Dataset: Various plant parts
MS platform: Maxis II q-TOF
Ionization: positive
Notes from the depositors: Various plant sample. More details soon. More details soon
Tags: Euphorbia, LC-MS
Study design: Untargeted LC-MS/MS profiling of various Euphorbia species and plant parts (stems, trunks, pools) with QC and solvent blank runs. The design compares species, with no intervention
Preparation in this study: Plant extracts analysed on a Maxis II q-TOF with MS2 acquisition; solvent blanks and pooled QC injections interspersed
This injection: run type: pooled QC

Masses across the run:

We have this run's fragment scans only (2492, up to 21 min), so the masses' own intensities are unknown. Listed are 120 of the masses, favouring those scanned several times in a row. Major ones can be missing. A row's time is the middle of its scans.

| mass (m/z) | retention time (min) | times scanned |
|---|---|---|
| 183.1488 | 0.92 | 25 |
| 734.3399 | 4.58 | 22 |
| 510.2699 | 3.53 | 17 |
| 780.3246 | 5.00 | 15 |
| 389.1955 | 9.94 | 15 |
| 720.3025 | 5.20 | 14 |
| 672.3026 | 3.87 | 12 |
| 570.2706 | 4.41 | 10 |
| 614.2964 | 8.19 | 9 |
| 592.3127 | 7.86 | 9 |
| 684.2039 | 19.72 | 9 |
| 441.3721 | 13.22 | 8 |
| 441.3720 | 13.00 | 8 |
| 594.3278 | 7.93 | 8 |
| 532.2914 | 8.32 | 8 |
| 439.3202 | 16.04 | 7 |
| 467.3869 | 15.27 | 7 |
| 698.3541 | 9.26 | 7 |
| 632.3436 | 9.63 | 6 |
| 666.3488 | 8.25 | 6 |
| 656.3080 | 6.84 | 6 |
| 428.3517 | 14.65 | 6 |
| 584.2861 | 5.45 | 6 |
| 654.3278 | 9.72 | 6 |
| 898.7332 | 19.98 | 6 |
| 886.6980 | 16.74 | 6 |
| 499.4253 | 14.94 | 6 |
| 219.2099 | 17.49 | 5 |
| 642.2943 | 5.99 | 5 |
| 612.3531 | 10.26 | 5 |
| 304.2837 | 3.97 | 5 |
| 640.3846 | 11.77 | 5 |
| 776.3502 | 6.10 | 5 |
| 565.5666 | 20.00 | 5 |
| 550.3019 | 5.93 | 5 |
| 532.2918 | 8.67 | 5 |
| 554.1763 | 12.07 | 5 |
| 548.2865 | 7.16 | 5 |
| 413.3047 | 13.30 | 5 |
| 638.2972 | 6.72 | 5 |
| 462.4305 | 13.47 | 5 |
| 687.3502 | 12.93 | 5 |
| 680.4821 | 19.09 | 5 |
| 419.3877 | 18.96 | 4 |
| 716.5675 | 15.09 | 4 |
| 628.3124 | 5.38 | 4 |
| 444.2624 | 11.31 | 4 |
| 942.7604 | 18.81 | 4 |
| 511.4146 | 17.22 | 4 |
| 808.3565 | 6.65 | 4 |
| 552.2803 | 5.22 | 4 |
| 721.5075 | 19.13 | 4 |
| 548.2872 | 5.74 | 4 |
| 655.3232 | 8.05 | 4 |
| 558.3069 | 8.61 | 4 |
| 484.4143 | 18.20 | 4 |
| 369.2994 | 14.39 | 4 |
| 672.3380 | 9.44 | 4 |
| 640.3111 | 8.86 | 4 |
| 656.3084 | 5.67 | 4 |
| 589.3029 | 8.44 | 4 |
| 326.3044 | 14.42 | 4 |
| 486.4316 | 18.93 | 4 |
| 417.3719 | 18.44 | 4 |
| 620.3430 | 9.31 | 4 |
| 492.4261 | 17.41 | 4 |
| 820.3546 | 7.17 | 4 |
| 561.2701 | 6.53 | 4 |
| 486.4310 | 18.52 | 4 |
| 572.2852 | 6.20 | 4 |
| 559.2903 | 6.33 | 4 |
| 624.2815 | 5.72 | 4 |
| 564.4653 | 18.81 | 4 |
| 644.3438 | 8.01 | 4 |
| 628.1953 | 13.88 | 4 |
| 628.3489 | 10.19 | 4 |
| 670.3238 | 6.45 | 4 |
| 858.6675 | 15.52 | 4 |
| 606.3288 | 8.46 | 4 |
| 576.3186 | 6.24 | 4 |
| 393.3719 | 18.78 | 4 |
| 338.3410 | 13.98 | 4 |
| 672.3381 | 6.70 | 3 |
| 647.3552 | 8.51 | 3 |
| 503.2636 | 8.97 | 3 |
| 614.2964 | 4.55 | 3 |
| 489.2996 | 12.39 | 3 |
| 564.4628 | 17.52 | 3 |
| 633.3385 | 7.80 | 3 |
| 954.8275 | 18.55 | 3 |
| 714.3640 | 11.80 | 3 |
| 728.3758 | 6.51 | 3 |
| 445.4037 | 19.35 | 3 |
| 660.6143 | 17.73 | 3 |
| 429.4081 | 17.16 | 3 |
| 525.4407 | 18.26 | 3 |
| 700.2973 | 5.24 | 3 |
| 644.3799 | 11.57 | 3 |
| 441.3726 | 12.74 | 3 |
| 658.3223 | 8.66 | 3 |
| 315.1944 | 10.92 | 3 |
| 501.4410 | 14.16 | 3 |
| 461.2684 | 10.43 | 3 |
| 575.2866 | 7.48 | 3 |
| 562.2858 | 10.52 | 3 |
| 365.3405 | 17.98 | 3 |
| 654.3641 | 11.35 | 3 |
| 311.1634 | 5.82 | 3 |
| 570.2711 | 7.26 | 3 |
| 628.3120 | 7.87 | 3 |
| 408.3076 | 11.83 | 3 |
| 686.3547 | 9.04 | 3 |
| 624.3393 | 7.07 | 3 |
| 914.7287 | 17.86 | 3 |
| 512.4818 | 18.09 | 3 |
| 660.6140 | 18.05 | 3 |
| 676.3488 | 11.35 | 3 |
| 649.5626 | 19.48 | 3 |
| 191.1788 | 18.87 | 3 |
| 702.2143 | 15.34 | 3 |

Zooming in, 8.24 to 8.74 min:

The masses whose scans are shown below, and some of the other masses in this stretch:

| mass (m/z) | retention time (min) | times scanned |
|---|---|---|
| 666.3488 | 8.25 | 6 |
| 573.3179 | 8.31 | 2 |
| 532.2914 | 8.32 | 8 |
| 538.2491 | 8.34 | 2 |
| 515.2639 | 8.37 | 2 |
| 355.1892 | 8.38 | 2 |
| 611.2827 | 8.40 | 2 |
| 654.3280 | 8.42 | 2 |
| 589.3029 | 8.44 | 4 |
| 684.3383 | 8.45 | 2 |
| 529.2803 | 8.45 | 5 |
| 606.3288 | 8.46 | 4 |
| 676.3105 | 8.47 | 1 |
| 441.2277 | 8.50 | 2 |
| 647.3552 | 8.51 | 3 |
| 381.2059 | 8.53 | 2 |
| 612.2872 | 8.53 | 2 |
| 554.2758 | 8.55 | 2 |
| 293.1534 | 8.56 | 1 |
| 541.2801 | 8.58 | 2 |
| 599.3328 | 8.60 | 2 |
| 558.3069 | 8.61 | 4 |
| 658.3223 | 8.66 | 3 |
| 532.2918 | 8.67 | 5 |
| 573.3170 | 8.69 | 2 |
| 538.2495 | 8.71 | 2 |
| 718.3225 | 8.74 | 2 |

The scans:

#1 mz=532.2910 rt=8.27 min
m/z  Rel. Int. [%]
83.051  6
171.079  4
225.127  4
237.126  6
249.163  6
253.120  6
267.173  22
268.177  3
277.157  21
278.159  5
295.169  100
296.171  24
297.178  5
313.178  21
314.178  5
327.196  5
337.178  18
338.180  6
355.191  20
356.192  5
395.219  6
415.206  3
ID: Likely formula C29H38O8 ([M+NH4]+, ion C29H42NO8+). Class: Prenol lipids.
Assigned peaks:
m/z 237.126 C17H17O+
m/z 249.163 C19H21+
m/z 253.120 C17H17O2+
m/z 267.173 C19H23O+
m/z 277.157 C20H21O+
m/z 295.169 C20H23O2+
m/z 313.178 C20H25O3+
m/z 314.178 C12H28NO8+
m/z 327.196 C21H27O3+
m/z 337.178 C22H25O3+
m/z 355.191 C22H27O4+
m/z 395.219 C25H31O4+

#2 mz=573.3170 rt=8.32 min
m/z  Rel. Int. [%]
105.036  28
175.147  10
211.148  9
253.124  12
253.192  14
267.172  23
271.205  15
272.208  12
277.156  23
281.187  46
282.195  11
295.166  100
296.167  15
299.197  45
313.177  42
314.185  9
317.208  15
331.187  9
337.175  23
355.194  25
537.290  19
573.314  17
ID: Tentative composition C31H45N2O8+. This ion alone may not settle the call.
Assigned peaks:
m/z 175.147 C13H19+
m/z 211.148 C16H19+
m/z 253.124 C17H17O2+
m/z 271.205 C19H27O+
m/z 537.290 C31H41N2O6+ (2 H2O lost)
m/z 573.314 precursor

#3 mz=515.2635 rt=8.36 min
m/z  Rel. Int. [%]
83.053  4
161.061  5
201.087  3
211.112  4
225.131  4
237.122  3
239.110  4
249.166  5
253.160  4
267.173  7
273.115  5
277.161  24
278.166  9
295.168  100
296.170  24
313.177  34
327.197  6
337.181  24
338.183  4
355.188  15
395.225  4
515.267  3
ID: Likely formula C29H38O8 ([M+H]+, ion C29H39O8+).
Assigned peaks:
m/z 161.061 C10H9O2+
m/z 225.131 C9H21O6+
m/z 249.166 C19H21+
m/z 253.160 C18H21O+
m/z 267.173 C19H23O+
m/z 295.168 C20H23O2+
m/z 313.177 C20H25O3+
m/z 355.188 C22H27O4+
m/z 515.267 precursor

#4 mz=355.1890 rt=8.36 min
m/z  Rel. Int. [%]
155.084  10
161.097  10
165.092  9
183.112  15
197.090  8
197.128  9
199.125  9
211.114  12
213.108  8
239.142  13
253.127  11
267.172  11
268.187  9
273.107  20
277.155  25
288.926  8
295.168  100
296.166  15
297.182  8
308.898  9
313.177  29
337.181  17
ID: Tentative composition C22H27O4+.
Assigned peaks:
m/z 155.084 C12H11+
m/z 161.097 C11H13O+
m/z 165.092 C10H13O2+
m/z 239.142 C17H19O+
m/z 267.172 C19H23O+ (C3H4O3 lost)
m/z 277.155 C20H21O+ (C2H6O3 lost)
m/z 295.168 C20H23O2+ (C2H4O2 lost)
m/z 297.182 C20H25O2+ (C2H2O2 lost)
m/z 313.177 C20H25O3+ (C2H2O lost)
m/z 337.181 C22H25O3+ (H2O lost)
Ranked candidates for C22H26O4 [M+H]+:
C#CC1(OC(C)=O)CCC2C3CC(=O)C4=CC(=O)CCC4C3CCC21C (0.13)
something else (0.87)

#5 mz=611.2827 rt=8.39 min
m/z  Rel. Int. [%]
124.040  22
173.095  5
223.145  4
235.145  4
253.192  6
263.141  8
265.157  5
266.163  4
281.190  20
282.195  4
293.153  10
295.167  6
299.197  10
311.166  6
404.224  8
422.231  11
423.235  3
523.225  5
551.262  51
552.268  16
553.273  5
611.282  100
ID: Likely formula C32H44O10 ([M+Na]+, ion C32H44NaO10+).
Assigned peaks:
m/z 523.225 C28H36NaO8+ (C4H8O2 lost)
m/z 551.262 C30H40NaO8+ (C2H4O2 lost)
m/z 611.282 precursor

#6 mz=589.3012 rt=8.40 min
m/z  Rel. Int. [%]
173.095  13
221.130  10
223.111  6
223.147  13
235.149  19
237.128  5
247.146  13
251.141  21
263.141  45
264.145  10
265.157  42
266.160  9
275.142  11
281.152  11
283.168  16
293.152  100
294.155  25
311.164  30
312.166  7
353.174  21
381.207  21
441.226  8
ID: Comes out with scan 5, and the two masses fit one molecule, C32H44O10, as [M+Na]+ there and [M+H]+ here. The ion is then C32H45O10+.
Assigned peaks:
m/z 173.095 C12H13O+
m/z 221.130 C17H17+
m/z 223.111 C16H15O+
m/z 223.147 C17H19+
m/z 235.149 C18H19+
m/z 237.128 C17H17O+
m/z 247.146 C19H19+
m/z 251.141 C18H19O+
m/z 263.141 C19H19O+
m/z 265.157 C19H21O+
m/z 275.142 C20H19O+
m/z 281.152 C19H21O2+
m/z 283.168 C19H23O2+
m/z 293.152 C20H21O2+
m/z 311.164 C20H23O3+
m/z 353.174 C22H25O4+
m/z 381.207 C24H29O4+
m/z 441.226 C26H33O6+

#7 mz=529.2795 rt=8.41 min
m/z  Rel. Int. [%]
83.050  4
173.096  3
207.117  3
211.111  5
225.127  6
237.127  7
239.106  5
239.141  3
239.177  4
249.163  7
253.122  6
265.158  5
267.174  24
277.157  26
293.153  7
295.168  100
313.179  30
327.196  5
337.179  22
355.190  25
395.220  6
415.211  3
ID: Ion formula C30H41O8+; adduct and structure open.
Assigned peaks:
m/z 211.111 C15H15O+
m/z 225.127 C16H17O+
m/z 237.127 C17H17O+
m/z 239.106 C16H15O2+
m/z 249.163 C19H21+
m/z 253.122 C17H17O2+
m/z 265.158 C19H21O+
m/z 267.174 C19H23O+
m/z 277.157 C20H21O+
m/z 293.153 C20H21O2+
m/z 295.168 C20H23O2+
m/z 313.179 C20H25O3+
m/z 327.196 C21H27O3+
m/z 337.179 C22H25O3+
m/z 355.190 C22H27O4+
m/z 395.220 C25H31O4+

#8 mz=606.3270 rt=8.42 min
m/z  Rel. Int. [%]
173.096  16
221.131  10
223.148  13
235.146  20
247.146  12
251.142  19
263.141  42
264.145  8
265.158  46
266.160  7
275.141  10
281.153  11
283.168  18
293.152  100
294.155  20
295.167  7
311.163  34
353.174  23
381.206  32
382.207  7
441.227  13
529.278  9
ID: Elutes with scan 5, and together they fit one molecule, C32H44O10, as [M+Na]+ there and [M+NH4]+ here. So this ion is probably C32H48NO10+.
Assigned peaks:
m/z 173.096 C12H13O+
m/z 221.131 C17H17+
m/z 223.148 C17H19+
m/z 235.146 C18H19+
m/z 247.146 C19H19+
m/z 251.142 C18H19O+
m/z 263.141 C19H19O+
m/z 265.158 C19H21O+
m/z 275.141 C20H19O+
m/z 281.153 C19H21O2+
m/z 283.168 C19H23O2+
m/z 293.152 C20H21O2+
m/z 295.167 C20H23O2+
m/z 311.163 C20H23O3+
m/z 353.174 C22H25O4+
m/z 381.206 C24H29O4+
m/z 441.227 C26H33O6+
m/z 529.278 C30H41O8+ (C2H7NO2 lost)

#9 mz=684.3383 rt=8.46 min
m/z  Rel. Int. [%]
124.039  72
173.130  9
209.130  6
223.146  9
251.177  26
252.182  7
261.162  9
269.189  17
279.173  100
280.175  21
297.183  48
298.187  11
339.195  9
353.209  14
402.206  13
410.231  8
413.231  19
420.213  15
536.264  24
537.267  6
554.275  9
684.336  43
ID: Likely formula C37H49NO11 ([M+H]+, ion C37H50NO11+).
Assigned peaks:
m/z 124.039 C6H6NO2+
m/z 173.130 C13H17+
m/z 209.130 C16H17+
m/z 223.146 C17H19+
m/z 251.177 C19H23+
m/z 261.162 C20H21+
m/z 269.189 C19H25O+
m/z 279.173 C20H23O+
m/z 297.183 C20H25O2+
m/z 339.195 C22H27O3+
m/z 353.209 C23H29O3+
m/z 402.206 C26H28NO3+
m/z 410.231 C25H32NO4+
m/z 413.231 C25H33O5+
m/z 536.264 C31H38NO7+
m/z 554.275 C31H40NO8+
m/z 684.336 precursor

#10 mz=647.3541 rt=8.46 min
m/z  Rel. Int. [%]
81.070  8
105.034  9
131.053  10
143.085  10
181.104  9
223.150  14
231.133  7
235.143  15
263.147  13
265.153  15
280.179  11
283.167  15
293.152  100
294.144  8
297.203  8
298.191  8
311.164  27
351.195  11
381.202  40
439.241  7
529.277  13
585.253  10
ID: Ion formula C34H51N2O10+; adduct and structure open. This ion alone may not settle the call.
Assigned peaks:
m/z 81.070 C6H9+
m/z 105.034 C7H5O+
m/z 143.085 C11H11+
m/z 231.133 C10H19N2O4+
m/z 235.143 C13H19N2O2+
m/z 263.147 C12H23O6+
m/z 265.153 C14H21N2O3+
m/z 311.164 C20H23O3+
m/z 439.241 C22H35N2O7+

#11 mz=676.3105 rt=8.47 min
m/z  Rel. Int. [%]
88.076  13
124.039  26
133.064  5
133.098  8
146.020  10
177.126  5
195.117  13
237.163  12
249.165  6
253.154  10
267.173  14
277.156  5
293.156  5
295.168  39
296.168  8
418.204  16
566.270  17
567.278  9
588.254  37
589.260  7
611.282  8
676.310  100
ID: Tentative composition C38H46NO10+. A better scan would help confirm this.
Assigned peaks:
m/z 133.064 C9H9O+
m/z 177.126 C12H17O+
m/z 195.117 C15H15+
m/z 237.163 C18H21+
m/z 249.165 C19H21+
m/z 267.173 C19H23O+
m/z 277.156 C20H21O+
m/z 295.168 C20H23O2+
m/z 296.168 C12H26NO7+
m/z 566.270 C32H40NO8+
m/z 567.278 C36H39O6+
m/z 588.254 C34H38NO8+ (C4H8O2 lost)
m/z 611.282 C34H43O10+ (C4H3N lost)
m/z 676.310 precursor

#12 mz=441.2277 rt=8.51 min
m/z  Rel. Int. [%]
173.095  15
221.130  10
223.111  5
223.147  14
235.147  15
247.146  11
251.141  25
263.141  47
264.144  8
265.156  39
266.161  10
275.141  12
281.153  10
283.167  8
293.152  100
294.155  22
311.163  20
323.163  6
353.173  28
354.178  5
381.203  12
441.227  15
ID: Ion formula C26H33O6+; adduct and structure open.
Assigned peaks:
m/z 173.095 C12H13O+
m/z 221.130 C17H17+
m/z 223.111 C16H15O+
m/z 223.147 C17H19+
m/z 235.147 C18H19+
m/z 247.146 C19H19+
m/z 251.141 C18H19O+
m/z 263.141 C19H19O+
m/z 265.156 C19H21O+
m/z 275.141 C20H19O+
m/z 281.153 C19H21O2+
m/z 283.167 C19H23O2+
m/z 293.152 C20H21O2+
m/z 311.163 C20H23O3+
m/z 323.163 C21H23O3+
m/z 353.173 C22H25O4+ (C4H8O2 lost)
m/z 381.203 C24H29O4+ (C2H4O2 lost)
m/z 441.227 precursor

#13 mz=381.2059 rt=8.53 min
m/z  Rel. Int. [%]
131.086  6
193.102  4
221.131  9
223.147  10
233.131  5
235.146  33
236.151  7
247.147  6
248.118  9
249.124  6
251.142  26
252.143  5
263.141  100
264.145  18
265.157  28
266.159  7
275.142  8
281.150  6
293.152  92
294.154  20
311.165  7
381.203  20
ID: Ion formula C24H29O4+; adduct and structure open.
Assigned peaks:
m/z 131.086 C10H11+
m/z 193.102 C15H13+
m/z 221.131 C17H17+
m/z 223.147 C17H19+
m/z 233.131 C18H17+
m/z 235.146 C18H19+
m/z 247.147 C19H19+
m/z 249.124 C18H17O+
m/z 251.142 C18H19O+
m/z 263.141 C19H19O+
m/z 265.157 C19H21O+
m/z 275.142 C20H19O+
m/z 281.150 C19H21O2+
m/z 293.152 C20H21O2+ (C4H8O2 lost)
m/z 311.165 C20H23O3+ (C4H6O lost)
m/z 381.203 precursor

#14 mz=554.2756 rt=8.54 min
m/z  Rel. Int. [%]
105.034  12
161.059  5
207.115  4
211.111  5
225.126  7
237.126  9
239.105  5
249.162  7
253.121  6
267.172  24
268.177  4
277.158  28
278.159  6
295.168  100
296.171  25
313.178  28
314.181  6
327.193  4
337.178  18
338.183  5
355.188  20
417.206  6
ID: Likely formula C31H36O8 ([M+NH4]+, ion C31H40NO8+). Class: Prenol lipids.
Assigned peaks:
m/z 105.034 C7H5O+
m/z 161.059 C10H9O2+
m/z 207.115 C16H15+
m/z 211.111 C15H15O+
m/z 225.126 C16H17O+
m/z 237.126 C17H17O+
m/z 239.105 C16H15O2+
m/z 249.162 C19H21+
m/z 253.121 C17H17O2+
m/z 267.172 C19H23O+
m/z 277.158 C20H21O+
m/z 295.168 C20H23O2+
m/z 313.178 C20H25O3+
m/z 327.193 C21H27O3+
m/z 337.178 C22H25O3+
m/z 355.188 C22H27O4+
m/z 417.206 C27H29O4+

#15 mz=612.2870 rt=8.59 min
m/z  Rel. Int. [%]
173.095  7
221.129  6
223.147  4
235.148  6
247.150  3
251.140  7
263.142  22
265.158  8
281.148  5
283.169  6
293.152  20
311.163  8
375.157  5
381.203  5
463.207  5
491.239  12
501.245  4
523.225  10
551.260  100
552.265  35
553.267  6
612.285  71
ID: Likely formula C32H44O10 ([M+Na]+, ion C32H44NaO10+). The selected precursor is its M+1 isotope peak.

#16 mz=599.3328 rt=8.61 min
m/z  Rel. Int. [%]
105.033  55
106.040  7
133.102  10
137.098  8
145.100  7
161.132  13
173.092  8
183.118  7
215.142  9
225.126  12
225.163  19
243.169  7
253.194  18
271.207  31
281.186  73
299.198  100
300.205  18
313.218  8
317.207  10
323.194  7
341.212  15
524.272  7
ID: Tentative composition C33H47N2O8+. This ion alone may not settle the call.
Assigned peaks:
m/z 105.033 C7H5O+
m/z 133.102 C10H13+
m/z 145.100 C11H13+
m/z 161.132 C12H17+
m/z 173.092 C7H13N2O3+
m/z 183.118 C14H15+
m/z 215.142 C15H19O+
m/z 225.126 C16H17O+
m/z 225.163 C17H21+
m/z 243.169 C12H23N2O3+
m/z 253.194 C19H25+
m/z 271.207 C19H27O+
m/z 281.186 C15H25N2O3+
m/z 313.218 C21H29O2+
m/z 323.194 C17H27N2O4+

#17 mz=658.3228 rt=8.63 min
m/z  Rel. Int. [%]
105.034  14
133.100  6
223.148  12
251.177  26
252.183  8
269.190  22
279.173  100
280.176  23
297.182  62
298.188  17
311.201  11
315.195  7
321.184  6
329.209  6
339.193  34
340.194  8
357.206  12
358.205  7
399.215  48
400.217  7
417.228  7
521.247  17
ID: Likely formula C35H44O11 ([M+NH4]+, ion C35H48NO11+).
Assigned peaks:
m/z 105.034 C7H5O+
m/z 133.100 C10H13+
m/z 223.148 C17H19+
m/z 251.177 C19H23+
m/z 269.190 C19H25O+
m/z 279.173 C20H23O+
m/z 297.182 C20H25O2+
m/z 311.201 C21H27O2+
m/z 315.195 C20H27O3+
m/z 321.184 C22H25O2+
m/z 329.209 C21H29O3+
m/z 339.193 C22H27O3+
m/z 357.206 C22H29O4+
m/z 358.205 C14H32NO9+
m/z 399.215 C24H31O5+
m/z 521.247 C31H37O7+

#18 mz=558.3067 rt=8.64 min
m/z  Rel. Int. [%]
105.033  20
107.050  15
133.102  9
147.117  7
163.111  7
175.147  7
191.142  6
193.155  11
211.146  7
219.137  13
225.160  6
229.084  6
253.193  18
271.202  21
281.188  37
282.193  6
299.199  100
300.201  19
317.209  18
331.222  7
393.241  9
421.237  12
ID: Likely formula C31H40O8 ([M+NH4]+, ion C31H44NO8+).
Assigned peaks:
m/z 105.033 C7H5O+
m/z 107.050 C7H7O+
m/z 133.102 C10H13+
m/z 147.117 C11H15+
m/z 163.111 C11H15O+
m/z 175.147 C13H19+
m/z 191.142 C13H19O+
m/z 211.146 C16H19+
m/z 219.137 C14H19O2+
m/z 229.084 C14H13O3+
m/z 253.193 C19H25+
m/z 271.202 C19H27O+
m/z 281.188 C20H25O+
m/z 299.199 C20H27O2+
m/z 317.209 C20H29O3+
m/z 393.241 C26H33O3+
m/z 421.237 C27H33O4+

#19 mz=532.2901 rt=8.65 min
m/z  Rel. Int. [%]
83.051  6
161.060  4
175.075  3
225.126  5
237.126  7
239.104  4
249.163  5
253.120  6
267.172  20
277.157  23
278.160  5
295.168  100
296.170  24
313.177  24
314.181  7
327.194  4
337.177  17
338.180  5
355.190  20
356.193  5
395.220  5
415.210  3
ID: Likely formula C29H38O8 ([M+NH4]+, ion C29H42NO8+). A better scan would help confirm this.
Assigned peaks:
m/z 225.126 C16H17O+
m/z 237.126 C17H17O+
m/z 239.104 C16H15O2+
m/z 249.163 C19H21+
m/z 253.120 C17H17O2+
m/z 267.172 C19H23O+
m/z 277.157 C20H21O+
m/z 295.168 C20H23O2+
m/z 313.177 C20H25O3+
m/z 327.194 C21H27O3+
m/z 337.177 C22H25O3+
m/z 355.190 C22H27O4+
m/z 395.220 C25H31O4+

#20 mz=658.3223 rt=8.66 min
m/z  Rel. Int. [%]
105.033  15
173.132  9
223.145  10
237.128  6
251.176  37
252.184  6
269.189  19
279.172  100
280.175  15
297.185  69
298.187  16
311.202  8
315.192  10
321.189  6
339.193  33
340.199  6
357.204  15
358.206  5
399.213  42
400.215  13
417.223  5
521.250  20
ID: Likely formula C35H44O11 ([M+NH4]+, ion C35H48NO11+).
Assigned peaks:
m/z 105.033 C7H5O+
m/z 173.132 C13H17+
m/z 223.145 C17H19+
m/z 237.128 C17H17O+
m/z 251.176 C19H23+
m/z 269.189 C19H25O+
m/z 279.172 C20H23O+
m/z 297.185 C20H25O2+
m/z 311.202 C21H27O2+
m/z 315.192 C20H27O3+
m/z 321.189 C15H29O7+
m/z 339.193 C22H27O3+
m/z 340.199 C14H30NO8+
m/z 357.204 C22H29O4+
m/z 399.213 C24H31O5+
m/z 417.223 C24H33O6+
m/z 521.250 C31H37O7+

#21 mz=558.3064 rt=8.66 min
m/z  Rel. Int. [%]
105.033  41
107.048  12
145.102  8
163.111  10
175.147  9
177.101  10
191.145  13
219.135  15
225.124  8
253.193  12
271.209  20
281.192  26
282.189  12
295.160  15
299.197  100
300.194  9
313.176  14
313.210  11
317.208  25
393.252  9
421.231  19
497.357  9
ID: Tentative composition C31H44NO8+.
Assigned peaks:
m/z 105.033 C7H5O+
m/z 107.048 C7H7O+
m/z 145.102 C11H13+
m/z 163.111 C11H15O+
m/z 175.147 C13H19+
m/z 219.135 C14H19O2+
m/z 253.193 C19H25+
m/z 281.192 C20H25O+
m/z 282.189 C12H28NO6+
m/z 299.197 C20H27O2+
m/z 300.194 C19H26NO2+
m/z 313.176 C20H25O3+
m/z 317.208 C20H29O3+

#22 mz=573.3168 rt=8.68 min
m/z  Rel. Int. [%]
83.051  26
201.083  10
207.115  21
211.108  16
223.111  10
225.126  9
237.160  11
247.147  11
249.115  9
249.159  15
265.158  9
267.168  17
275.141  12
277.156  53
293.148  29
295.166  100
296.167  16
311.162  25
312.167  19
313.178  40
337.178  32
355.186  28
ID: Tentative composition C31H45N2O8+. This ion alone may not settle the call.
Assigned peaks:
m/z 211.108 C10H15N2O3+
m/z 223.111 C16H15O+
m/z 225.126 C16H17O+
m/z 237.160 C13H21N2O2+
m/z 247.147 C19H19+
m/z 249.159 C14H21N2O2+
m/z 265.158 C19H21O+
m/z 267.168 C14H23N2O3+
m/z 293.148 C15H21N2O4+

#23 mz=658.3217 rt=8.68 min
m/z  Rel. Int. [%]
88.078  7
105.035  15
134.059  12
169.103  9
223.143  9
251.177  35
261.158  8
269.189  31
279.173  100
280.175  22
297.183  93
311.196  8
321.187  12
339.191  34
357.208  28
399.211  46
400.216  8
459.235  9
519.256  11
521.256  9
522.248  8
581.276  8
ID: Ion formula C35H48NO11+; adduct and structure open.
Assigned peaks:
m/z 105.035 C7H5O+
m/z 169.103 C13H13+
m/z 251.177 C19H23+
m/z 269.189 C19H25O+
m/z 279.173 C20H23O+
m/z 297.183 C20H25O2+
m/z 339.191 C22H27O3+
m/z 399.211 C24H31O5+
m/z 459.235 C26H35O7+
m/z 519.256 C28H39O9+
m/z 521.256 C31H37O7+
m/z 522.248 C30H36NO7+
m/z 581.276 C33H41O9+ (C2H7NO2 lost)

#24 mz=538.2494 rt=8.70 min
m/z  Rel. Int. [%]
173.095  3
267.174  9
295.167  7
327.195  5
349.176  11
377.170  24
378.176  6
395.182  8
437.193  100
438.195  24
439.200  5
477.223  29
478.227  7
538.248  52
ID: Tentative formulas, best first: C23H40NO13+ 0.35.

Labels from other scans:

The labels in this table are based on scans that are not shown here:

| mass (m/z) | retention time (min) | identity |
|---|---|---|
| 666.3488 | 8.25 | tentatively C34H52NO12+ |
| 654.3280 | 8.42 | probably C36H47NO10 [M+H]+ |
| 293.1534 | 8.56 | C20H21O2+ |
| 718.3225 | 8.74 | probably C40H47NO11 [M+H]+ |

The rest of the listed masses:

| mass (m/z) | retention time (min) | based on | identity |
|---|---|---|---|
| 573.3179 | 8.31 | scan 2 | tentatively C31H45N2O8+ |
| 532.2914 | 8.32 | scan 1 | probably C29H38O8 [M+NH4]+ |
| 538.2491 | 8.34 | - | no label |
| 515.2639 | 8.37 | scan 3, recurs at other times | probably C29H38O8 [M+H]+ (perhaps background, or a peak's tail) |
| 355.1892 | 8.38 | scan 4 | tentatively C22H27O4+ |
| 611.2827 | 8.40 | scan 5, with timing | probably [M+Na]+ of the molecule that gives 606.3288 (C32H44O10) |
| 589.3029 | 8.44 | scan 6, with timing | probably [M+H]+ of the molecule that gives 606.3288 (C32H44O10) |
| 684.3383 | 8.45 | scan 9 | probably C37H49NO11 [M+H]+ |
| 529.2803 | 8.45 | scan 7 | C30H41O8+ |
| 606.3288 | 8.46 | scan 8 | probably C32H44O10 [M+NH4]+ |
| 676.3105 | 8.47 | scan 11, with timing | tentatively C38H46NO10+, though it may just be [M+Na]+ of the molecule that gives 654.3280 (C36H47NO10) |
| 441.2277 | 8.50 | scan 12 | C26H33O6+ |
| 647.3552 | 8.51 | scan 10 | probably C34H51N2O10+ |
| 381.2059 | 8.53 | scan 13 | C24H29O4+ |
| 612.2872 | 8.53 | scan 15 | perhaps an isotope peak of C32H44NaO10+ |
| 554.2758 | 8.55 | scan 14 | probably C31H36O8 [M+NH4]+ |
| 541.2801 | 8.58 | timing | probably [M+H]+ of the molecule that gives 558.3069 (C31H40O8) |
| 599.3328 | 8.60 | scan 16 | tentatively C33H47N2O8+ |
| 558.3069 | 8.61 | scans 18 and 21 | probably C31H40O8 [M+NH4]+ |
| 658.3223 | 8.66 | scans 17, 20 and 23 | probably C35H44O11 [M+NH4]+ |
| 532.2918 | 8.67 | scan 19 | probably C29H38O8 [M+NH4]+ |
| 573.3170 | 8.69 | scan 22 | tentatively C31H45N2O8+ |
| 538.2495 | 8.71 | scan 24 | no label |

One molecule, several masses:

- At 8.46 min, 3 masses probably come from one molecule, C32H44O10: 606.3288 [M+NH4]+, 589.3029 [M+H]+ and 611.2827 [M+Na]+.
- At 8.61 min, 2 masses probably come from one molecule, C31H40O8: 558.3069 [M+NH4]+ and 541.2801 [M+H]+.